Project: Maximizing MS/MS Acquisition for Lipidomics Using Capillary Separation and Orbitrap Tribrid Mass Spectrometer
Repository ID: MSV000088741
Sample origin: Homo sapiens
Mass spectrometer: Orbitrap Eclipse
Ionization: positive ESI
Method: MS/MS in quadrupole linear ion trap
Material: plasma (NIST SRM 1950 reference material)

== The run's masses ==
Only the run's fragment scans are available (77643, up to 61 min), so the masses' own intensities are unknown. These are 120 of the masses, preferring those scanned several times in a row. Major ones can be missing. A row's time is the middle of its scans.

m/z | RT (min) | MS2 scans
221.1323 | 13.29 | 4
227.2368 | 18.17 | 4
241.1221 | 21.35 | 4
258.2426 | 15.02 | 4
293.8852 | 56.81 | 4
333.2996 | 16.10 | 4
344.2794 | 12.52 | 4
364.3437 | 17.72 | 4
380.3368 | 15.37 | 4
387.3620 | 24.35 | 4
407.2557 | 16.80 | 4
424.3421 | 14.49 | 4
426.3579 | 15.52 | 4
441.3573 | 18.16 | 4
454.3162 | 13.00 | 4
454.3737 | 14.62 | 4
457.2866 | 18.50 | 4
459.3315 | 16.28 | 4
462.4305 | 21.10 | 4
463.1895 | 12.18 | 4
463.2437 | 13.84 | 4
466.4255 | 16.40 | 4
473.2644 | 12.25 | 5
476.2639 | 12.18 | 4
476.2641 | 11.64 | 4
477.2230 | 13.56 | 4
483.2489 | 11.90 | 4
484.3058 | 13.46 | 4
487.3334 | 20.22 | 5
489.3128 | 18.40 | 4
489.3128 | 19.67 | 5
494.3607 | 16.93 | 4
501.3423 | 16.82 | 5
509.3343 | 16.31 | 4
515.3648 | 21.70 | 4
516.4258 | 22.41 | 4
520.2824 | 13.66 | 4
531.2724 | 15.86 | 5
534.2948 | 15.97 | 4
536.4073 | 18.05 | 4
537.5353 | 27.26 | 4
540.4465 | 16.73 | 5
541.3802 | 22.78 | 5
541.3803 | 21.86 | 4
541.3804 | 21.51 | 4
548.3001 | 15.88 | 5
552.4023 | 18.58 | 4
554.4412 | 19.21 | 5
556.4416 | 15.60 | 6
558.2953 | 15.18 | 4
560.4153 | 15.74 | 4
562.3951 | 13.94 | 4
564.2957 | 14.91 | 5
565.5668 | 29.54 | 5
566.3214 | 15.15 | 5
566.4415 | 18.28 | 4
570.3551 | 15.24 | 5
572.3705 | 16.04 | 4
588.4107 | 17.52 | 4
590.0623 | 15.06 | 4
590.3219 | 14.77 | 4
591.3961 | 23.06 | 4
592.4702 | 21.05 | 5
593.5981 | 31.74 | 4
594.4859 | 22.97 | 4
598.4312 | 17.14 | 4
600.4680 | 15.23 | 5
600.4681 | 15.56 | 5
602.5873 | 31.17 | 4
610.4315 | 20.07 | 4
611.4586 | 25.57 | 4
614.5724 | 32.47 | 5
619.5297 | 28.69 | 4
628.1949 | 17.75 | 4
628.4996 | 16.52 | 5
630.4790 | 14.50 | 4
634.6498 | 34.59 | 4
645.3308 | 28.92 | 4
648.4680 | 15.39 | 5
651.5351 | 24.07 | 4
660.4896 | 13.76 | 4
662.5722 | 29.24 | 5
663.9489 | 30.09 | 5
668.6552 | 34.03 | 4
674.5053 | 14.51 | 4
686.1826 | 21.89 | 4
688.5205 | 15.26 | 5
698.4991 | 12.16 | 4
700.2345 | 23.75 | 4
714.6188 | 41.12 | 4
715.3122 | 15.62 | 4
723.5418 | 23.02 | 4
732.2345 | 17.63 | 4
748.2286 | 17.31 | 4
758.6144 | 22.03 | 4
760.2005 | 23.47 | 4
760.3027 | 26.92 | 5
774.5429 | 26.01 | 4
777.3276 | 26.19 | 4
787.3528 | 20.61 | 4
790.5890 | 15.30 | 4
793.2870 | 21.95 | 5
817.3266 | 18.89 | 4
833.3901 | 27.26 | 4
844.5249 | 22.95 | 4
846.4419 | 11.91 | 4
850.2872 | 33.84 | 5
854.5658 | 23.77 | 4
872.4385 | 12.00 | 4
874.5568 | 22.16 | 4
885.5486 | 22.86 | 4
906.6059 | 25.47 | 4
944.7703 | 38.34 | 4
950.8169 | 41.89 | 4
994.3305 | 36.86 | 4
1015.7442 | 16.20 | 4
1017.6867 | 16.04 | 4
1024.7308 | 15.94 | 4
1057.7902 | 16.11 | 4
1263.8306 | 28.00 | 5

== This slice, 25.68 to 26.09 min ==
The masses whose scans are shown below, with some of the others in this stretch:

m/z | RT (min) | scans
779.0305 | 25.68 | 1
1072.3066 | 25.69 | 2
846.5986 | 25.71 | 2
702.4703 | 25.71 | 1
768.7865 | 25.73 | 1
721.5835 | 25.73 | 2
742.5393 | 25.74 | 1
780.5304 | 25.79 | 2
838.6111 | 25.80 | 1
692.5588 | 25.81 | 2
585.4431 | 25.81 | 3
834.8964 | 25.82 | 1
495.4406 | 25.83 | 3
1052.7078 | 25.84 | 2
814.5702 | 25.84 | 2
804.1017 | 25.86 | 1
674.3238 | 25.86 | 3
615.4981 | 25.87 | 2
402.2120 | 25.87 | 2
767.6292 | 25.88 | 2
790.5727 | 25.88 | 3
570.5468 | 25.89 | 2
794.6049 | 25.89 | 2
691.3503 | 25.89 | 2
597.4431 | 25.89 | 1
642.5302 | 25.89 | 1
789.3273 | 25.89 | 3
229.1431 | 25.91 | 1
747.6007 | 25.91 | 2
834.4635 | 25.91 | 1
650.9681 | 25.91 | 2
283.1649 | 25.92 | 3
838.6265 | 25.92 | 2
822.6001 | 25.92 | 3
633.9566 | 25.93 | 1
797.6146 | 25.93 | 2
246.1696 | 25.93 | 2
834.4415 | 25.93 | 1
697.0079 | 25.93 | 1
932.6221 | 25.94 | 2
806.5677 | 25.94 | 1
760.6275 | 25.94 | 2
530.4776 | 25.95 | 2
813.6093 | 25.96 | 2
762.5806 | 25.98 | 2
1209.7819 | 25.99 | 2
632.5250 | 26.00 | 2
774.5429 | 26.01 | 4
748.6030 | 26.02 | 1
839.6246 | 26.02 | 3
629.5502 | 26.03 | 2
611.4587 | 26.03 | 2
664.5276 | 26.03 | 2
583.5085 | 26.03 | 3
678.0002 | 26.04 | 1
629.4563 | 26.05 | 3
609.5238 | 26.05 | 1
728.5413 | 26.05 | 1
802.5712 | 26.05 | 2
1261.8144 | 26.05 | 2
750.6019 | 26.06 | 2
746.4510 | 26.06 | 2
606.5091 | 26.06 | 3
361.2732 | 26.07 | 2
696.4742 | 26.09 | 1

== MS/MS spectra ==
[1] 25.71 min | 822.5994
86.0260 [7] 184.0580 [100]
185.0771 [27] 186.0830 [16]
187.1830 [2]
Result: Tentative composition C47H85NO8P+. This scan alone may not settle the call.

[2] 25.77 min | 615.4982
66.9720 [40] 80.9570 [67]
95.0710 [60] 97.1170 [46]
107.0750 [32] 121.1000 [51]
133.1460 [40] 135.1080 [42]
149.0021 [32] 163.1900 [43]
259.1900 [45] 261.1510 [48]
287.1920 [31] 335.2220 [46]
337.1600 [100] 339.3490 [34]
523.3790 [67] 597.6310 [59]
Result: Tentative composition C39H67O5+. This scan alone may not settle the call.

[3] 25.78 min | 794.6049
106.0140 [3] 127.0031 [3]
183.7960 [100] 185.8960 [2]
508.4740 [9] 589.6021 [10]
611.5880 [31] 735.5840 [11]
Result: Tentative composition C46H85NO7P+. This ion alone may not settle the call. Much of the strong signal is not assigned to this ion.

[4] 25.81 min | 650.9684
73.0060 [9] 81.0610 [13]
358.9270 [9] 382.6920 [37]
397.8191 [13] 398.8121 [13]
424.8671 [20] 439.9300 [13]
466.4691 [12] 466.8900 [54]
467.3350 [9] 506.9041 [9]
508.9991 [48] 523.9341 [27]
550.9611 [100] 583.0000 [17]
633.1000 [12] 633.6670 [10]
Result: Likely inorganic or metal-containing ion. Confidence 0.65.

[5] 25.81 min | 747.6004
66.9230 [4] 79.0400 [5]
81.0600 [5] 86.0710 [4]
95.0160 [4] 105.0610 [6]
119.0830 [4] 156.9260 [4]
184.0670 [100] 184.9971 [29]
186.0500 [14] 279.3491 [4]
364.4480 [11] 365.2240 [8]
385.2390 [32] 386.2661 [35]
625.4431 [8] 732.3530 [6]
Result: Tentative composition C41H84N2O7P+. Much of the strong signal is not assigned to this ion.

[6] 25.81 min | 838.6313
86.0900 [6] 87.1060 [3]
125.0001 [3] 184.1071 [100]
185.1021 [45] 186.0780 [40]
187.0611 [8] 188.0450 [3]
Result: Tentative composition C48H89NO8P+. Much of the strong signal is not assigned to this ion.

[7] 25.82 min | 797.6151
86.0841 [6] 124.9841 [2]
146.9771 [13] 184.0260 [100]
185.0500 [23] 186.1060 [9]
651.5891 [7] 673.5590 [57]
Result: Tentative composition C45H86N2O7P+.

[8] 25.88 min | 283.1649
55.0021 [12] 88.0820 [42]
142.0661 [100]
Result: Tentative composition C14H23N2O4+. This scan alone may not settle the call.

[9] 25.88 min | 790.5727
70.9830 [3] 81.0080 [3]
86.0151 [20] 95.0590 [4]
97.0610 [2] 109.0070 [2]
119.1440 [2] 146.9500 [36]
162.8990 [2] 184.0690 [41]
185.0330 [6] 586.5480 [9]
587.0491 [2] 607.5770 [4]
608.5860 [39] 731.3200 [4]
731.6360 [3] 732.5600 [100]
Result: Tentative composition C44H82NNaO7P+. This scan alone may not settle the call.

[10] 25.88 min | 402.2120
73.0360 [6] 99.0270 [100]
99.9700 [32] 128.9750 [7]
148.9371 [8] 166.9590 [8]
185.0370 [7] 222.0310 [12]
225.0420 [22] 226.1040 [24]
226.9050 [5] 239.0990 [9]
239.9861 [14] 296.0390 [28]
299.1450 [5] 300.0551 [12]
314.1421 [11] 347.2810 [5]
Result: Likely siloxane background ion. This scan alone may not settle the call. Confidence 0.93.

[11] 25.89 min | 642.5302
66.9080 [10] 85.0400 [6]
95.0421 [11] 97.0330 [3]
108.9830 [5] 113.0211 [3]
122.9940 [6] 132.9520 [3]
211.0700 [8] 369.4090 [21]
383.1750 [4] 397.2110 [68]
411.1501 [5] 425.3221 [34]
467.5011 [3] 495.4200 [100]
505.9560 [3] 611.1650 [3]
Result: Tentative composition C37H72NO7+.

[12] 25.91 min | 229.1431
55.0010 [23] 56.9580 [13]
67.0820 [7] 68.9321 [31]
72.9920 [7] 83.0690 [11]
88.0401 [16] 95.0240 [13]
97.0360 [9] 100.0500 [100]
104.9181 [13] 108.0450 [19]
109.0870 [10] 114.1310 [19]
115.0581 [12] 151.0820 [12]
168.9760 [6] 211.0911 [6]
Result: Unknown.

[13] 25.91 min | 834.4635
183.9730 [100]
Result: Tentatively Telithromycin, CCC1OC(=O)C(C)C(=O)C(C)C(OC2OC(C)CC(N(C)C)C2O)C(C)(OC)CC(C)C(=O)C(C)C2N(CCCCn3cnc(-c4cccnc4)c3)C(=O)OC12C (C43H65N5O10, [M+Na]+). Confidence 0.56.
Possible structures for C43H65N5O10 [M+Na]+ (probability): Telithromycin, CCC1OC(=O)C(C)C(=O)C(C)C(OC2OC(C)CC(N(C)C)C2O)C(C)(OC)CC(C)C(=O)C(C)C2N(CCCCn3cnc(-c4cccnc4)c3)C(=O)OC12C, p=56% | not listed, p=44%
Peaks: 183.9730 C3HN2NaO6+•

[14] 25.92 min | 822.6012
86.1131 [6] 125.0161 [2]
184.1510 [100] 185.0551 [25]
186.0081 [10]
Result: Tentative composition C47H85NO8P+. Much of the strong signal is not assigned to this ion.

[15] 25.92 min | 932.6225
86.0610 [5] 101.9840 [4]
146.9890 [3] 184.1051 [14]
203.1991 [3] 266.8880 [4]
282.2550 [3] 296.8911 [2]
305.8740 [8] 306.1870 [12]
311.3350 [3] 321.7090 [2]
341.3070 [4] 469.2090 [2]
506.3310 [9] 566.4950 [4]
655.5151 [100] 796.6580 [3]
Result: Tentative composition C49H91NO13P+. Confidence 0.57.
Peaks: 506.3310 C25H48NO9+

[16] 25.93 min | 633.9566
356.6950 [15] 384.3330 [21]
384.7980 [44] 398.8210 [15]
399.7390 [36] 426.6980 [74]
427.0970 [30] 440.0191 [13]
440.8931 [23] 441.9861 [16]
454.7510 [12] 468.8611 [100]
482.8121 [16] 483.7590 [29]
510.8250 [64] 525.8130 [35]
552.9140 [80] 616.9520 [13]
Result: Likely inorganic or metal-containing ion. Confidence 0.65.

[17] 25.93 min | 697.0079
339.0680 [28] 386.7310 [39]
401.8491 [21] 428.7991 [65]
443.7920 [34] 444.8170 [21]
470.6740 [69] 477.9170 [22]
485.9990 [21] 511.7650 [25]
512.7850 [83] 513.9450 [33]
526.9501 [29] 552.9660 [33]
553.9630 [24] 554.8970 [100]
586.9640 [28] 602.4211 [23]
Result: Likely inorganic or metal-containing ion. Confidence 0.65.

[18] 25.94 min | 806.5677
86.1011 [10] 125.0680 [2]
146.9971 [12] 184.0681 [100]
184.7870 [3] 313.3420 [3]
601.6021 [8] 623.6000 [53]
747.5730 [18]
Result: Tentative composition C44H82NNaO8P+. This ion alone may not settle the call. Much of the strong signal is not assigned to this ion.

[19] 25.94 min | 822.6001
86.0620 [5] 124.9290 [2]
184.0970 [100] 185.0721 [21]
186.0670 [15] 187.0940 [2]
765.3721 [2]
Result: Tentative composition C47H85NO8P+. Confidence 0.55.
Peaks: 184.0970 C9H14NO3+

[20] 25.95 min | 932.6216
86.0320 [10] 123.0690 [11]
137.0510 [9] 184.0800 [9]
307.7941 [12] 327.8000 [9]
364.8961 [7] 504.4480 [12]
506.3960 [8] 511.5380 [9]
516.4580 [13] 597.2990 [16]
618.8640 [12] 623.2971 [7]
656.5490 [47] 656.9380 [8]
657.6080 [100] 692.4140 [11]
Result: A weak lead: PI 40:4, C49H87O13P, [M+NH4]+. Confidence 0.57.
Peaks: 692.4140 C34H63NO11P+

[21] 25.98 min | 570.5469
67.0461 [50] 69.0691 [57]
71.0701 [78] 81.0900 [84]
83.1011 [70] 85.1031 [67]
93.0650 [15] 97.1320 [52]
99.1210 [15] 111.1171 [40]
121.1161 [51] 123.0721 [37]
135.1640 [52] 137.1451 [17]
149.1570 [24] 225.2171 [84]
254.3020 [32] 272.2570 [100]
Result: Tentative composition C35H72NO4+.

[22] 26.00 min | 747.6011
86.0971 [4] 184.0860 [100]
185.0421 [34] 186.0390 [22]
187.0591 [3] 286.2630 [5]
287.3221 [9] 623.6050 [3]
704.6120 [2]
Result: A weak lead: SM 36:1;O3, C41H83N2O7P, [M+H]+. This scan alone may not settle the call. Confidence 0.69.
Peaks: 86.0971 C5H12N+

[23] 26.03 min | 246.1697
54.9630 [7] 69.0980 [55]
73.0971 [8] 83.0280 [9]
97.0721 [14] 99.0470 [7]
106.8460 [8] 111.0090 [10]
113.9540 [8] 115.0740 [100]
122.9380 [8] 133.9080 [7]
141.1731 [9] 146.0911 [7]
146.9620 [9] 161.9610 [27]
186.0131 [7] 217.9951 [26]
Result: Tentative composition C12H24NO4+.

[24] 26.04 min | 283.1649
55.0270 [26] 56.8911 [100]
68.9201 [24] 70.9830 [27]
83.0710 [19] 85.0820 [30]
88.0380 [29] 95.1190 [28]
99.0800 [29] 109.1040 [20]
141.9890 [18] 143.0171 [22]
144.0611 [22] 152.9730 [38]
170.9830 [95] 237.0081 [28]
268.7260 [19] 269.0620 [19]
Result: Tentative composition C14H23N2O4+. This scan alone may not settle the call. Much of the strong signal is not assigned to this ion.

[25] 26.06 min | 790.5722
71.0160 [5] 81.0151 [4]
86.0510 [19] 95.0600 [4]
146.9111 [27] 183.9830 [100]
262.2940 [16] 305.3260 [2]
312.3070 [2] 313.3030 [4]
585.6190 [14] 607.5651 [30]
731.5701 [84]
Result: Tentative composition C44H82NNaO7P+. This scan alone may not settle the call. Much of the strong signal is not assigned to this ion.

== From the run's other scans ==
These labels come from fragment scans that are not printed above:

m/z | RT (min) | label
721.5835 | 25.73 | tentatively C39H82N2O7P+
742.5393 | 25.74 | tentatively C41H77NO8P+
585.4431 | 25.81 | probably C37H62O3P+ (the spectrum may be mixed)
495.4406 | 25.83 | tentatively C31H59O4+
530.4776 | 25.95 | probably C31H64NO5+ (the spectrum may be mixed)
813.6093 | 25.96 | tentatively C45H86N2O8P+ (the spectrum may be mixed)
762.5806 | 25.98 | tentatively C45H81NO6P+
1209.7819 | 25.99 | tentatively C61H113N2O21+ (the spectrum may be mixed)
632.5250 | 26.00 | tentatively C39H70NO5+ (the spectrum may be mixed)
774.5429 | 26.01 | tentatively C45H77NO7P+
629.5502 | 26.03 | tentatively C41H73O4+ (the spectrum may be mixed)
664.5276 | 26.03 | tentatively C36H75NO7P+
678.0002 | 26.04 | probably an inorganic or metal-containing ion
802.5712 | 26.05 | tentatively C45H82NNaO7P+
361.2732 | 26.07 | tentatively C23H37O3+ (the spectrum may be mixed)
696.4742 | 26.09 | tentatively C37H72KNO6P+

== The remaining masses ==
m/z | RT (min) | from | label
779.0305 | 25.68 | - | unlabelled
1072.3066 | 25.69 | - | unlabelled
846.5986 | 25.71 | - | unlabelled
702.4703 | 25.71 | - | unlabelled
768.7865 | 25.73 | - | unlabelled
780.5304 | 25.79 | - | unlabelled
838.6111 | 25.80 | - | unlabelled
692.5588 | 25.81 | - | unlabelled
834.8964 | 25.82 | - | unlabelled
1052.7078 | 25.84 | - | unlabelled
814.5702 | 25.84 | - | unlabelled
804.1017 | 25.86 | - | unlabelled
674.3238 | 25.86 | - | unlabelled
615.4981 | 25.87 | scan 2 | tentatively C39H67O5+
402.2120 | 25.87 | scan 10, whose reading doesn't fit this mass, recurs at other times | unlabelled (perhaps background, or a peak's tail)
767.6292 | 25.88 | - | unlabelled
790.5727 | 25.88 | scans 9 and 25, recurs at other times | tentatively C44H82NNaO7P+ (perhaps background, or a peak's tail)
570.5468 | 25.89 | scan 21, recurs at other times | tentatively C35H72NO4+ (perhaps background, or a peak's tail)
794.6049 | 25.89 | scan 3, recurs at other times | tentatively C46H85NO7P+ (the spectrum may be mixed) (perhaps background, or a peak's tail)
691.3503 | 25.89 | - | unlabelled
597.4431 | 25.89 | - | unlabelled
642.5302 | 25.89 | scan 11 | tentatively C37H72NO7+
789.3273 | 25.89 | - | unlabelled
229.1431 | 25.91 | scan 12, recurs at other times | unlabelled (perhaps background, or a peak's tail)
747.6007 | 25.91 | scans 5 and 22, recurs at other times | tentatively SM 36:1;O3, C41H83N2O7P [M+H]+ (perhaps background, or a peak's tail)
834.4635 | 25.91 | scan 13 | tentatively Telithromycin, C43H65N5O10 [M+Na]+
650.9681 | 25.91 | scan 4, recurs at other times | probably an inorganic or metal-containing ion (perhaps background, or a peak's tail)
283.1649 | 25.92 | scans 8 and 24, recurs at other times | tentatively C14H23N2O4+ (perhaps background, or a peak's tail)
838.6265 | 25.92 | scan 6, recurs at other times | tentatively C48H89NO8P+ (the spectrum may be mixed) (perhaps background, or a peak's tail)
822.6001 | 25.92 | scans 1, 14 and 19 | tentatively C47H85NO8P+
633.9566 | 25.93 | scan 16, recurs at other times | probably an inorganic or metal-containing ion (perhaps background, or a peak's tail)
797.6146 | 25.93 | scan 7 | tentatively C45H86N2O7P+
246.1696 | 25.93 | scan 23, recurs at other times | tentatively C12H24NO4+ (perhaps background, or a peak's tail)
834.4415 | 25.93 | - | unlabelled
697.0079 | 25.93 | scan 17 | probably an inorganic or metal-containing ion
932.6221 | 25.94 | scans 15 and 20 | tentatively PI 40:4, C49H87O13P [M+NH4]+
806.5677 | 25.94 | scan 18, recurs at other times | tentatively C44H82NNaO8P+ (the spectrum may be mixed) (perhaps background, or a peak's tail)
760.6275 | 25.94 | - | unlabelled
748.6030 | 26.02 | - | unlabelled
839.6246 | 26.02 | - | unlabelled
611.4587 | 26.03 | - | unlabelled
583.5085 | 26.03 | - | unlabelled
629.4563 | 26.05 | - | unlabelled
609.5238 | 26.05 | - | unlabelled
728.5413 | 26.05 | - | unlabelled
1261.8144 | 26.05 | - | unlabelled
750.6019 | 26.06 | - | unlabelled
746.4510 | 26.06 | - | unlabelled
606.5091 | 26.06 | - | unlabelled